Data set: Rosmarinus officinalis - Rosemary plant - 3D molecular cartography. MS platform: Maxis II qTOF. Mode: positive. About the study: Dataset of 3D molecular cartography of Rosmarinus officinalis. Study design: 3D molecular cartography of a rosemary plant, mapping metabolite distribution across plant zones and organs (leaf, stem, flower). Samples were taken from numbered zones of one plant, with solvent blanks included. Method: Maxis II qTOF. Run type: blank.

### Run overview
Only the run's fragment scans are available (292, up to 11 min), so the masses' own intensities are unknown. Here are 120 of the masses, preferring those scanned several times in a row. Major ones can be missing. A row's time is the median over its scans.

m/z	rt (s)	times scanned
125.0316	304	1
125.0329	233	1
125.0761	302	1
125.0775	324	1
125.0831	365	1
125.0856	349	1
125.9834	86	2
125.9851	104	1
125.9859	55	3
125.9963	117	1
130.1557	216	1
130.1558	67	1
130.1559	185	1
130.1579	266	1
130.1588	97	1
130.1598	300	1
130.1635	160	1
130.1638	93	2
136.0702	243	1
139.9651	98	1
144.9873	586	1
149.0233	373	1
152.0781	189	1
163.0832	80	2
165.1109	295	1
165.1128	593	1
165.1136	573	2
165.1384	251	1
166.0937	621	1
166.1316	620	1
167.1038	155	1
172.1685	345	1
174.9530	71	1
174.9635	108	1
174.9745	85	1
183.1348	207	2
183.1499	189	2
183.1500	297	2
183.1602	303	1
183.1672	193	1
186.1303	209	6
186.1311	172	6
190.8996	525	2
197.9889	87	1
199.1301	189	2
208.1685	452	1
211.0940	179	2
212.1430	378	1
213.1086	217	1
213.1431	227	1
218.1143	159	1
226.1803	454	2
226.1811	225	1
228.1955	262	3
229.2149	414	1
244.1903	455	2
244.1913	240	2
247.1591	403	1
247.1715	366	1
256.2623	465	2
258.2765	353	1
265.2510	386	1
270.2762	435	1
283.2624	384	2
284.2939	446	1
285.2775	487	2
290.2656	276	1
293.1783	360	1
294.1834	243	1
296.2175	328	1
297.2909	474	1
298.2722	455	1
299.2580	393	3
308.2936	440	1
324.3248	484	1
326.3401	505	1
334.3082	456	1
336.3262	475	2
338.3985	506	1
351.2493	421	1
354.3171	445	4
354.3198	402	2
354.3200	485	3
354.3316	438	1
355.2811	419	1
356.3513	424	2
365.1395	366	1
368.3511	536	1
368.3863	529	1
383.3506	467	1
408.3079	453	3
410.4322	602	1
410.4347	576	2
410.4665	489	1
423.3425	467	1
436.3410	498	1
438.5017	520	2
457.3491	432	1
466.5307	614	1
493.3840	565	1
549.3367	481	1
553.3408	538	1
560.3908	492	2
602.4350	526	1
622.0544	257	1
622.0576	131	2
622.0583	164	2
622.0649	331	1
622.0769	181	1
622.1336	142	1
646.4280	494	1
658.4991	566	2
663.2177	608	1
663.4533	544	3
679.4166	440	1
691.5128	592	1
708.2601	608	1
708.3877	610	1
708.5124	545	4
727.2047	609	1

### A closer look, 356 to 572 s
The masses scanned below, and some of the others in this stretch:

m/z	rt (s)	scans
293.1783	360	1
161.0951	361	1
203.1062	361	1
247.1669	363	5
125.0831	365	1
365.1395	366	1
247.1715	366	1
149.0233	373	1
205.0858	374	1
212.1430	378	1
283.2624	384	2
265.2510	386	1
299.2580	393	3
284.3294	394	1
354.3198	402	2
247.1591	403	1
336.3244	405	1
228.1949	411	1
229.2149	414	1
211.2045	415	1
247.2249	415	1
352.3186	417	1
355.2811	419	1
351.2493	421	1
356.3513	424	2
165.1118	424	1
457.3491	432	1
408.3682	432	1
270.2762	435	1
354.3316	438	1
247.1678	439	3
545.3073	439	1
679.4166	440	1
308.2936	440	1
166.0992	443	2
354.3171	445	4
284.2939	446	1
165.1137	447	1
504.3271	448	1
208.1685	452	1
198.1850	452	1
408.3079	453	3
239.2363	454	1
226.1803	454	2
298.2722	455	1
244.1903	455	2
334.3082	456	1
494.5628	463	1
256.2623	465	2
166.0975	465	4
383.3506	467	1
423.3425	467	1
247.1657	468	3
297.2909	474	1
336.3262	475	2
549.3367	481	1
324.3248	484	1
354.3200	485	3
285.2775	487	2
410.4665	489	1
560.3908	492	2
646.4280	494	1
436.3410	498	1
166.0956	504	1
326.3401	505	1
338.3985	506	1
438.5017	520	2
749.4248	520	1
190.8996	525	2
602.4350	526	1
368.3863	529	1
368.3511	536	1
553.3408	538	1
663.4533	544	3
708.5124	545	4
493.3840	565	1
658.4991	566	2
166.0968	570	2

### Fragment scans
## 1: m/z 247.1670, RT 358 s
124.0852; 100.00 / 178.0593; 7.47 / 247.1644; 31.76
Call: Ion formula probably C12H19N6+. A better scan would help confirm this. Some main peaks are unassigned, so the spectrum may be mixed.

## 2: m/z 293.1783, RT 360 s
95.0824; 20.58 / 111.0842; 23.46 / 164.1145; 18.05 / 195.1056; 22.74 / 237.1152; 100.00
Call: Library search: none. Ranked ion formulas (unconfirmed): C14H29O4S+ 0.10. Losses from the precursor: C4H8 to 237.1152.

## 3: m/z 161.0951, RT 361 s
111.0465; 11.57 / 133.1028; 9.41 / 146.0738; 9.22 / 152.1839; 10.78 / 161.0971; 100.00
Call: Composition C11H13O+; not identified further. A better scan would help confirm this.

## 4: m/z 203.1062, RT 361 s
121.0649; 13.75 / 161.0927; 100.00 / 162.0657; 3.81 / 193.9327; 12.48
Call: Ion formula probably C13H15O2+. Some main peaks are unassigned, so the spectrum may be mixed.

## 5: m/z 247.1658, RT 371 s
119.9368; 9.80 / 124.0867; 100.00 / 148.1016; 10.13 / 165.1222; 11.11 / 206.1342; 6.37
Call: Ion formula probably C12H19N6+. A better scan would help confirm this. Estimated probability 0.73.
Assigned peaks: m/z 124.0867 C6H10N3+

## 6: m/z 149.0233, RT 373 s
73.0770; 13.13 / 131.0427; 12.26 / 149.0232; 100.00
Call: Ion formula probably C8H5O3+. May be an in-source fragment.

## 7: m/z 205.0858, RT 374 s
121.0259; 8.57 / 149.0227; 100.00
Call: Likely formula C12H12O3 ([M+H]+, ion C12H13O3+). Estimated probability 0.77.
Assigned peaks: m/z 149.0227 C8H5O3+

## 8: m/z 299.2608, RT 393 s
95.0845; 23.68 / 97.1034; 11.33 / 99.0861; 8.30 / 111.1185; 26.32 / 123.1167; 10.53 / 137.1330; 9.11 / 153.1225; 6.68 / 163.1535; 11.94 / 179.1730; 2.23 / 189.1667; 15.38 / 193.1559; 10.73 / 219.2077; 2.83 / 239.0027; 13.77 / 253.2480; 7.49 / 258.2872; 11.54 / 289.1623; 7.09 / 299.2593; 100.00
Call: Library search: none. Formula: undetermined. Fragments with one fitting formula: 137.1330 C10H17+.

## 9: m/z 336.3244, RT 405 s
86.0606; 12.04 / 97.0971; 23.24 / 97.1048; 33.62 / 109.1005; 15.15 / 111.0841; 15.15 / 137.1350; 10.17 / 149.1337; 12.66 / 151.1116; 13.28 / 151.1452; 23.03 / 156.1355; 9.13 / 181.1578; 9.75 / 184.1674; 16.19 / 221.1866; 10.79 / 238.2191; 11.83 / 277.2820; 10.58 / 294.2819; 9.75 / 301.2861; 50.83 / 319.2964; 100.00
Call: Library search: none. Formula: undetermined. Losses from the precursor: NH3 to 319.2964, H2O + NH3 to 301.2861. Fragments with one fitting formula: 109.1005 C8H13+, 86.0606 C4H8NO+.

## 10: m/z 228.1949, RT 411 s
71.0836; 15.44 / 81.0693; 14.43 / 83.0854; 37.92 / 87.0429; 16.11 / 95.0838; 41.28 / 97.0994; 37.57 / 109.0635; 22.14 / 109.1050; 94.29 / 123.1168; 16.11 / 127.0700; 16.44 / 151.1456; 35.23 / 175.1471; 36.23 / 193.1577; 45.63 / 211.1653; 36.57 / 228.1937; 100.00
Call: Ion formula probably C13H26NO2+. The call may need more than this one scan.

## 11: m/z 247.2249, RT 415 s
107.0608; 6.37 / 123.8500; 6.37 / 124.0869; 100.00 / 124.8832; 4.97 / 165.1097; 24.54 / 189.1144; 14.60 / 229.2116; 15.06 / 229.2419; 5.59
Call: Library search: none. Ranked ion formulas (unconfirmed): C14H31O3+ 0.20.

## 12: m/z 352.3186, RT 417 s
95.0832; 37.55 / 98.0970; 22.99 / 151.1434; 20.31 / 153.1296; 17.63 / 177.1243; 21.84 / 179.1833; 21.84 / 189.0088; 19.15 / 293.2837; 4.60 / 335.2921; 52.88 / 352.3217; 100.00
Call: Ion formula probably C22H42NO2+. A better scan would help confirm this.

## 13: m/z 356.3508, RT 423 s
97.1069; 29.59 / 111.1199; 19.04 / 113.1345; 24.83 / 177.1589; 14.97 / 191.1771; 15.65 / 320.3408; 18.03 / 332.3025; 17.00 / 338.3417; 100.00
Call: Ion formula probably C22H46NO2+. Some main peaks are unassigned, so the spectrum may be mixed.

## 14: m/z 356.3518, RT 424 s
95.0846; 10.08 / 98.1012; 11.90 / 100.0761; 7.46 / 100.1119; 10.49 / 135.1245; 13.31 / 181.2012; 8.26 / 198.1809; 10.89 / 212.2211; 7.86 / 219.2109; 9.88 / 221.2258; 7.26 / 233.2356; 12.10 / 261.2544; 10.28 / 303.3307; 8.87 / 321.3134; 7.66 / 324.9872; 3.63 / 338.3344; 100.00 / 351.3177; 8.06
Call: Ion formula probably C22H46NO2+. Some main peaks are unassigned, so the spectrum may be mixed.

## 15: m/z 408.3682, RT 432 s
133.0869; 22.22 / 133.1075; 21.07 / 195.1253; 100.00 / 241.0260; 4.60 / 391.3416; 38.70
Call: Likely formula C22H46O5 ([M+NH4]+, ion C22H50NO5+).

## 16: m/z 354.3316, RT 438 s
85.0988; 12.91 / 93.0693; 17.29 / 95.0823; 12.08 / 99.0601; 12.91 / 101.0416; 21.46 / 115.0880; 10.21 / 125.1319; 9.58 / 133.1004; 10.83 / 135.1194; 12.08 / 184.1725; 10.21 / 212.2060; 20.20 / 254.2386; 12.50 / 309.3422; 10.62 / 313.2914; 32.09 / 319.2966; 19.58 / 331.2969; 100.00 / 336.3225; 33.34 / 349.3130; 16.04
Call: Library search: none. Formula: undetermined. Losses from the precursor: H2O to 336.3225. Fragments with one fitting formula: 133.1004 C10H13+, 125.1319 C9H17+, 93.0693 C7H9+.

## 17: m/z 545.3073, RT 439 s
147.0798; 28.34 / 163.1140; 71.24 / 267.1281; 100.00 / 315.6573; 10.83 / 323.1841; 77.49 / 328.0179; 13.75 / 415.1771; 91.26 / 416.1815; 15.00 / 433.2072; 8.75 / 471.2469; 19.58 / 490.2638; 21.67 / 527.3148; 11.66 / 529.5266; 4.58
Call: Ion formula probably C31H45O8+. A better scan would help confirm this. Some main peaks are unassigned, so the spectrum may be mixed.

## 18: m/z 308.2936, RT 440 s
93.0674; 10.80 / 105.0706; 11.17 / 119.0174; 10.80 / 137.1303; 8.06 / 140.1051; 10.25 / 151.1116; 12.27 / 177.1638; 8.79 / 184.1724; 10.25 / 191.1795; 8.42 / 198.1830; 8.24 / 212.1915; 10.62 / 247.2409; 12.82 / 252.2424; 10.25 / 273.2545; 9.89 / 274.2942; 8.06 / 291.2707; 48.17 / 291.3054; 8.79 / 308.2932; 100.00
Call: Composition C20H38NO+; not identified further.

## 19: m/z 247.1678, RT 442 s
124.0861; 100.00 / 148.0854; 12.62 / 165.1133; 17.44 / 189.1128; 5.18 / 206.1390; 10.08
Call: Ion formula probably C12H19N6+. Estimated probability 0.74.
Assigned peaks: m/z 206.1390 C10H16N5+; m/z 189.1128 C10H13N4+; m/z 165.1133 C8H13N4+; m/z 148.0854 C8H10N3+; m/z 124.0861 C6H10N3+

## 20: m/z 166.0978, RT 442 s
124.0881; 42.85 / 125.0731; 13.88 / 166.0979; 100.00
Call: Composition C8H12N3O+; not identified further.

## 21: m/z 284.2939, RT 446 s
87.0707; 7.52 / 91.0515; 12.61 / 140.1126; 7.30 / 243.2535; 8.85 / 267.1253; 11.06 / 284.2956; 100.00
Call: Ion formula probably C18H38NO+.

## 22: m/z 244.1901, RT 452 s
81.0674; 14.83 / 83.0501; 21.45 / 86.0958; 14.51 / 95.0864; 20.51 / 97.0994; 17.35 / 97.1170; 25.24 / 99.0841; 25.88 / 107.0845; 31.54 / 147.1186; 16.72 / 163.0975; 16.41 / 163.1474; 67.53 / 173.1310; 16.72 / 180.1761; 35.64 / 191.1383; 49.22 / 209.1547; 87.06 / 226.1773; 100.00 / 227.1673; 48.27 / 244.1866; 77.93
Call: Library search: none. Formula: undetermined. Fragments with one fitting formula: 95.0864 C7H11+, 86.0958 C5H12N+, 83.0501 C5H7O+.

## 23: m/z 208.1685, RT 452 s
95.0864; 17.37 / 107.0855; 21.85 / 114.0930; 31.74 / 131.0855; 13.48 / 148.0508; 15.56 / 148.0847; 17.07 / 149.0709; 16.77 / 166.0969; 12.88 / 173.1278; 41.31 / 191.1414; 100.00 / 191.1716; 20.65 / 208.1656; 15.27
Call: Ion formula probably C13H22NO+.

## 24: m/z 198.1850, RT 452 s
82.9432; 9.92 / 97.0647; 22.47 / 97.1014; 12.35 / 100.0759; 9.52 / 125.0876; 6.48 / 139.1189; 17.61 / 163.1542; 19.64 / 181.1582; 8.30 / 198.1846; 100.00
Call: Likely formula C12H23NO ([M+H]+, ion C12H24NO+).

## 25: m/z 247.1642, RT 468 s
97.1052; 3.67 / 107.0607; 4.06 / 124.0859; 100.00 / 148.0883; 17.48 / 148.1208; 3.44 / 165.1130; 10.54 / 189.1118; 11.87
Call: Ion formula probably C12H19N6+. Estimated probability 0.74.
Assigned peaks: m/z 189.1118 C10H13N4+; m/z 165.1130 C8H13N4+; m/z 124.0859 C6H10N3+; m/z 107.0607 C6H7N2+

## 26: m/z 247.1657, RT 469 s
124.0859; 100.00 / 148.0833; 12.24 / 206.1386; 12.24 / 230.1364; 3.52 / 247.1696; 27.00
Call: Composition C12H19N6+; not identified further. A better scan would help confirm this. Estimated probability 0.92.
Assigned peaks: m/z 206.1386 C10H16N5+; m/z 124.0859 C6H10N3+

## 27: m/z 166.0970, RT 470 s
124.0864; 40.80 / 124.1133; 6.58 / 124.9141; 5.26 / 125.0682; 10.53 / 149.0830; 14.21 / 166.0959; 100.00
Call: Ion formula probably C8H12N3O+. Estimated probability 0.68.
Assigned peaks: m/z 166.0959 C8H12N3O+ (precursor); m/z 124.0864 C6H10N3+

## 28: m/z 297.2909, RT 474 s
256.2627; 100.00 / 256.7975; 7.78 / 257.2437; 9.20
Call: Ion formula probably C18H37N2O+. Estimated probability 0.81.
Assigned peaks: m/z 256.2627 C16H34NO+

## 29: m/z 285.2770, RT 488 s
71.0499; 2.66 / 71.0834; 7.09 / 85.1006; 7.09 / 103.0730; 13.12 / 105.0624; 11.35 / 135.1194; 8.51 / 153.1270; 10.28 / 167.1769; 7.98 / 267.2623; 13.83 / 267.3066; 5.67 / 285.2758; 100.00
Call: Ion formula probably C18H37O2+. A better scan would help confirm this.

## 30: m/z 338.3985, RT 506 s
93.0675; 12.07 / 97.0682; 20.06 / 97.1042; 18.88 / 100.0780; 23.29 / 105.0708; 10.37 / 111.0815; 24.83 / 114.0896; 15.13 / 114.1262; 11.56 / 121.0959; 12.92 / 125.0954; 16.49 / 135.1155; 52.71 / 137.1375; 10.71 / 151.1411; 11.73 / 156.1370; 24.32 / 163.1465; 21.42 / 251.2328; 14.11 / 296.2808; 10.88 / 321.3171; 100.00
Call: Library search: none. Formula: undetermined. Fragments with one fitting formula: 121.0959 C4H13N2O2+, 105.0708 C8H9+.

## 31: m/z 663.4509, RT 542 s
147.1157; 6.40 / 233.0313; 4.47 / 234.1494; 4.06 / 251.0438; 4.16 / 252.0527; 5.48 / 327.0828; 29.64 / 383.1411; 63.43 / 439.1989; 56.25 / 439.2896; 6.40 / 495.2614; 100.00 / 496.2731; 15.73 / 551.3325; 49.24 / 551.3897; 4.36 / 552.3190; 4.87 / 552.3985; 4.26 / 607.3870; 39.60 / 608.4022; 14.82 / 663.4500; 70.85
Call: [M+H]+ of C42H63O4P; probably Tris(2,4-di-tert-butylphenyl)phosphate, CC(C)(C)c1ccc(OP(=O)(Oc2ccc(C(C)(C)C)cc2C(C)(C)C)Oc2ccc(C(C)(C)C)cc2C(C)(C)C)c(C(C)(C)C)c1 or a near isomer. Estimated probability 0.72. Likely class: Organic phosphoric acids and derivatives.
Assigned peaks: m/z 663.4500 C42H64O4P+ (precursor); m/z 608.4022 C38H57O4P+•; m/z 607.3870 C38H56O4P+; m/z 496.2731 C30H41O4P+•; m/z 495.2614 C30H40O4P+; m/z 383.1411 C22H24O4P+; m/z 147.1157 C11H15+
Possible structures for C42H63O4P [M+H]+ (probability): Tris(2,4-di-tert-butylphenyl)phosphate, CC(C)(C)c1ccc(OP(=O)(Oc2ccc(C(C)(C)C)cc2C(C)(C)C)Oc2ccc(C(C)(C)C)cc2C(C)(C)C)c(C(C)(C)C)c1, p=40%; something else, p=60%

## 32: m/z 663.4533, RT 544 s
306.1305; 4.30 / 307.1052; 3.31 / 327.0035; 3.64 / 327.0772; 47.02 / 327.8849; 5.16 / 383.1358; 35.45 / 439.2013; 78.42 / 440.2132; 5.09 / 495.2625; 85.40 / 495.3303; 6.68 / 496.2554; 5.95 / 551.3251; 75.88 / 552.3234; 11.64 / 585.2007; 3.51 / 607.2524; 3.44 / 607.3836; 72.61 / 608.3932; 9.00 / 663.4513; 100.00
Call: [M+H]+ of C42H63O4P; probably Tris(2,4-di-tert-butylphenyl)phosphate, CC(C)(C)c1ccc(OP(=O)(Oc2ccc(C(C)(C)C)cc2C(C)(C)C)Oc2ccc(C(C)(C)C)cc2C(C)(C)C)c(C(C)(C)C)c1 or a near isomer. Estimated probability 0.72. Likely class: Organic phosphoric acids and derivatives.
Assigned peaks: m/z 663.4513 C42H64O4P+ (precursor); m/z 608.3932 C38H57O4P+•; m/z 551.3251 C34H48O4P+; m/z 495.2625 C30H40O4P+; m/z 439.2013 C26H32O4P+; m/z 327.0772 C18H16O4P+
Possible structures for C42H63O4P [M+H]+ (probability): Tris(2,4-di-tert-butylphenyl)phosphate, CC(C)(C)c1ccc(OP(=O)(Oc2ccc(C(C)(C)C)cc2C(C)(C)C)Oc2ccc(C(C)(C)C)cc2C(C)(C)C)c(C(C)(C)C)c1, p=40%; something else, p=60%

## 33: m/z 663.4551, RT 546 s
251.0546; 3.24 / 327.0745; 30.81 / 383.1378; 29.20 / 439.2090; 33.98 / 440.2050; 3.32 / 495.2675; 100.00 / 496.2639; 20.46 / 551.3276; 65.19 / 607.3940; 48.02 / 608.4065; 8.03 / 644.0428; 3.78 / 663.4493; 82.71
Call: [M+H]+ of C42H63O4P; probably Tris(2,4-di-tert-butylphenyl)phosphate, CC(C)(C)c1ccc(OP(=O)(Oc2ccc(C(C)(C)C)cc2C(C)(C)C)Oc2ccc(C(C)(C)C)cc2C(C)(C)C)c(C(C)(C)C)c1 or a near isomer. Estimated probability 0.71. Likely class: Organic phosphoric acids and derivatives.
Assigned peaks: m/z 663.4493 C42H64O4P+ (precursor); m/z 607.3940 C38H56O4P+; m/z 551.3276 C34H48O4P+; m/z 495.2675 C30H40O4P+; m/z 383.1378 C22H24O4P+
Possible structures for C42H63O4P [M+H]+ (probability): Tris(2,4-di-tert-butylphenyl)phosphate, CC(C)(C)c1ccc(OP(=O)(Oc2ccc(C(C)(C)C)cc2C(C)(C)C)Oc2ccc(C(C)(C)C)cc2C(C)(C)C)c(C(C)(C)C)c1, p=39%; something else, p=61%

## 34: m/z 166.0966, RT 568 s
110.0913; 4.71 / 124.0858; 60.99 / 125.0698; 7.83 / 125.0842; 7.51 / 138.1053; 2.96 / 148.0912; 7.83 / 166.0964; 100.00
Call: Likely formula C8H11N3O ([M+H]+, ion C8H12N3O+). Estimated probability 0.87.
Assigned peaks: m/z 166.0964 C8H12N3O+ (precursor); m/z 125.0698 C6H9N2O+; m/z 124.0858 C6H10N3+
Possible structures for C8H11N3O [M+H]+ (probability): N-(2,5-dimethylpyrimidin-4-yl)acetamide, CC(=O)Nc1nc(C)ncc1C (in silico), p=9%; CC(=O)Nc1cnc(C)nc1C (in silico), p=4%; CC(=O)Nc1nc(C)cnc1C (in silico), p=4%; something else, p=83%

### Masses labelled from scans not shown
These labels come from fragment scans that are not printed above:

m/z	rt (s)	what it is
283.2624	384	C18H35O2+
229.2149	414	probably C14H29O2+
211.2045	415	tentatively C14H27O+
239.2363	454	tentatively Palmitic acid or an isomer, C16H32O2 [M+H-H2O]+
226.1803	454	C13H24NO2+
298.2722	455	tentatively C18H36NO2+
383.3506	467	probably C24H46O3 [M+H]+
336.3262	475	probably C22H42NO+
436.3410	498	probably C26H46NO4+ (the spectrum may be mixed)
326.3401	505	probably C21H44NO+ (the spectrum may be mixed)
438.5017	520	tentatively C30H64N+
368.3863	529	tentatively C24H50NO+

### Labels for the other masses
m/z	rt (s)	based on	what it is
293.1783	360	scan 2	unknown
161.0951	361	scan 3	probably C11H13O+
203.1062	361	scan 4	tentatively C13H15O2+ (the spectrum may be mixed)
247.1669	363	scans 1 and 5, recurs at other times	tentatively C12H19N6+ (the spectrum may be mixed) (perhaps background, or a peak's tail)
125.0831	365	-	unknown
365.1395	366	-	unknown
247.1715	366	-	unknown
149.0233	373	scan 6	tentatively C8H5O3+
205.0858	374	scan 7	probably C12H12O3 [M+H]+
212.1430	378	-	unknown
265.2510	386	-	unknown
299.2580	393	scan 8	unknown
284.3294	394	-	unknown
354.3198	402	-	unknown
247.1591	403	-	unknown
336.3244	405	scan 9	unknown
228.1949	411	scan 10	tentatively C13H26NO2+
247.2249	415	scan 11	unknown
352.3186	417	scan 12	tentatively C22H42NO2+
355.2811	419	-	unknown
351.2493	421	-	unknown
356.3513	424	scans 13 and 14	tentatively C22H46NO2+ (the spectrum may be mixed)
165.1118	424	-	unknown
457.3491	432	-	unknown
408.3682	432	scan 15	probably C22H46O5 [M+NH4]+
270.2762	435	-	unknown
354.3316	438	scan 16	unknown
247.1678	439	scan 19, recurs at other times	tentatively C12H19N6+ (perhaps background, or a peak's tail)
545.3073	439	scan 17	tentatively C31H45O8+ (the spectrum may be mixed)
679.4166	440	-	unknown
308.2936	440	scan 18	probably C20H38NO+
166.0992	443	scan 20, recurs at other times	probably C8H12N3O+ (perhaps background, or a peak's tail)
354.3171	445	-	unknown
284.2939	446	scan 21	tentatively C18H38NO+
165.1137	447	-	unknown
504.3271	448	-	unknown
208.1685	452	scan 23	tentatively C13H22NO+
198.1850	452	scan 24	probably C12H23NO [M+H]+
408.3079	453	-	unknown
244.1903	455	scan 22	unknown
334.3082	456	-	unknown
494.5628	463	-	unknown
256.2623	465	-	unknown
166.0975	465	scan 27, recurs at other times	tentatively C8H12N3O+ (perhaps background, or a peak's tail)
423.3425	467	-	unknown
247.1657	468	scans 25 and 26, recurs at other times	tentatively C12H19N6+ (perhaps background, or a peak's tail)
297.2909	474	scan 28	tentatively C18H37N2O+
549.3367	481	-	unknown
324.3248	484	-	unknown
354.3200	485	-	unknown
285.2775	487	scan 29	tentatively C18H37O2+
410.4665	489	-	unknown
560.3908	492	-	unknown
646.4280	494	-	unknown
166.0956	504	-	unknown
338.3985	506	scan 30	unknown
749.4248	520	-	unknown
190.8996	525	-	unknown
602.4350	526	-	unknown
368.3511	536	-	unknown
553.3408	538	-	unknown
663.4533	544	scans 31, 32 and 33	likely Tris(2,4-di-tert-butylphenyl)phosphate or an isomer, C42H63O4P [M+H]+, usually a lab contaminant
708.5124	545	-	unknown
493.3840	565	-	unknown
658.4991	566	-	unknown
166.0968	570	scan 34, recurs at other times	probably C8H11N3O [M+H]+ (perhaps background, or a peak's tail)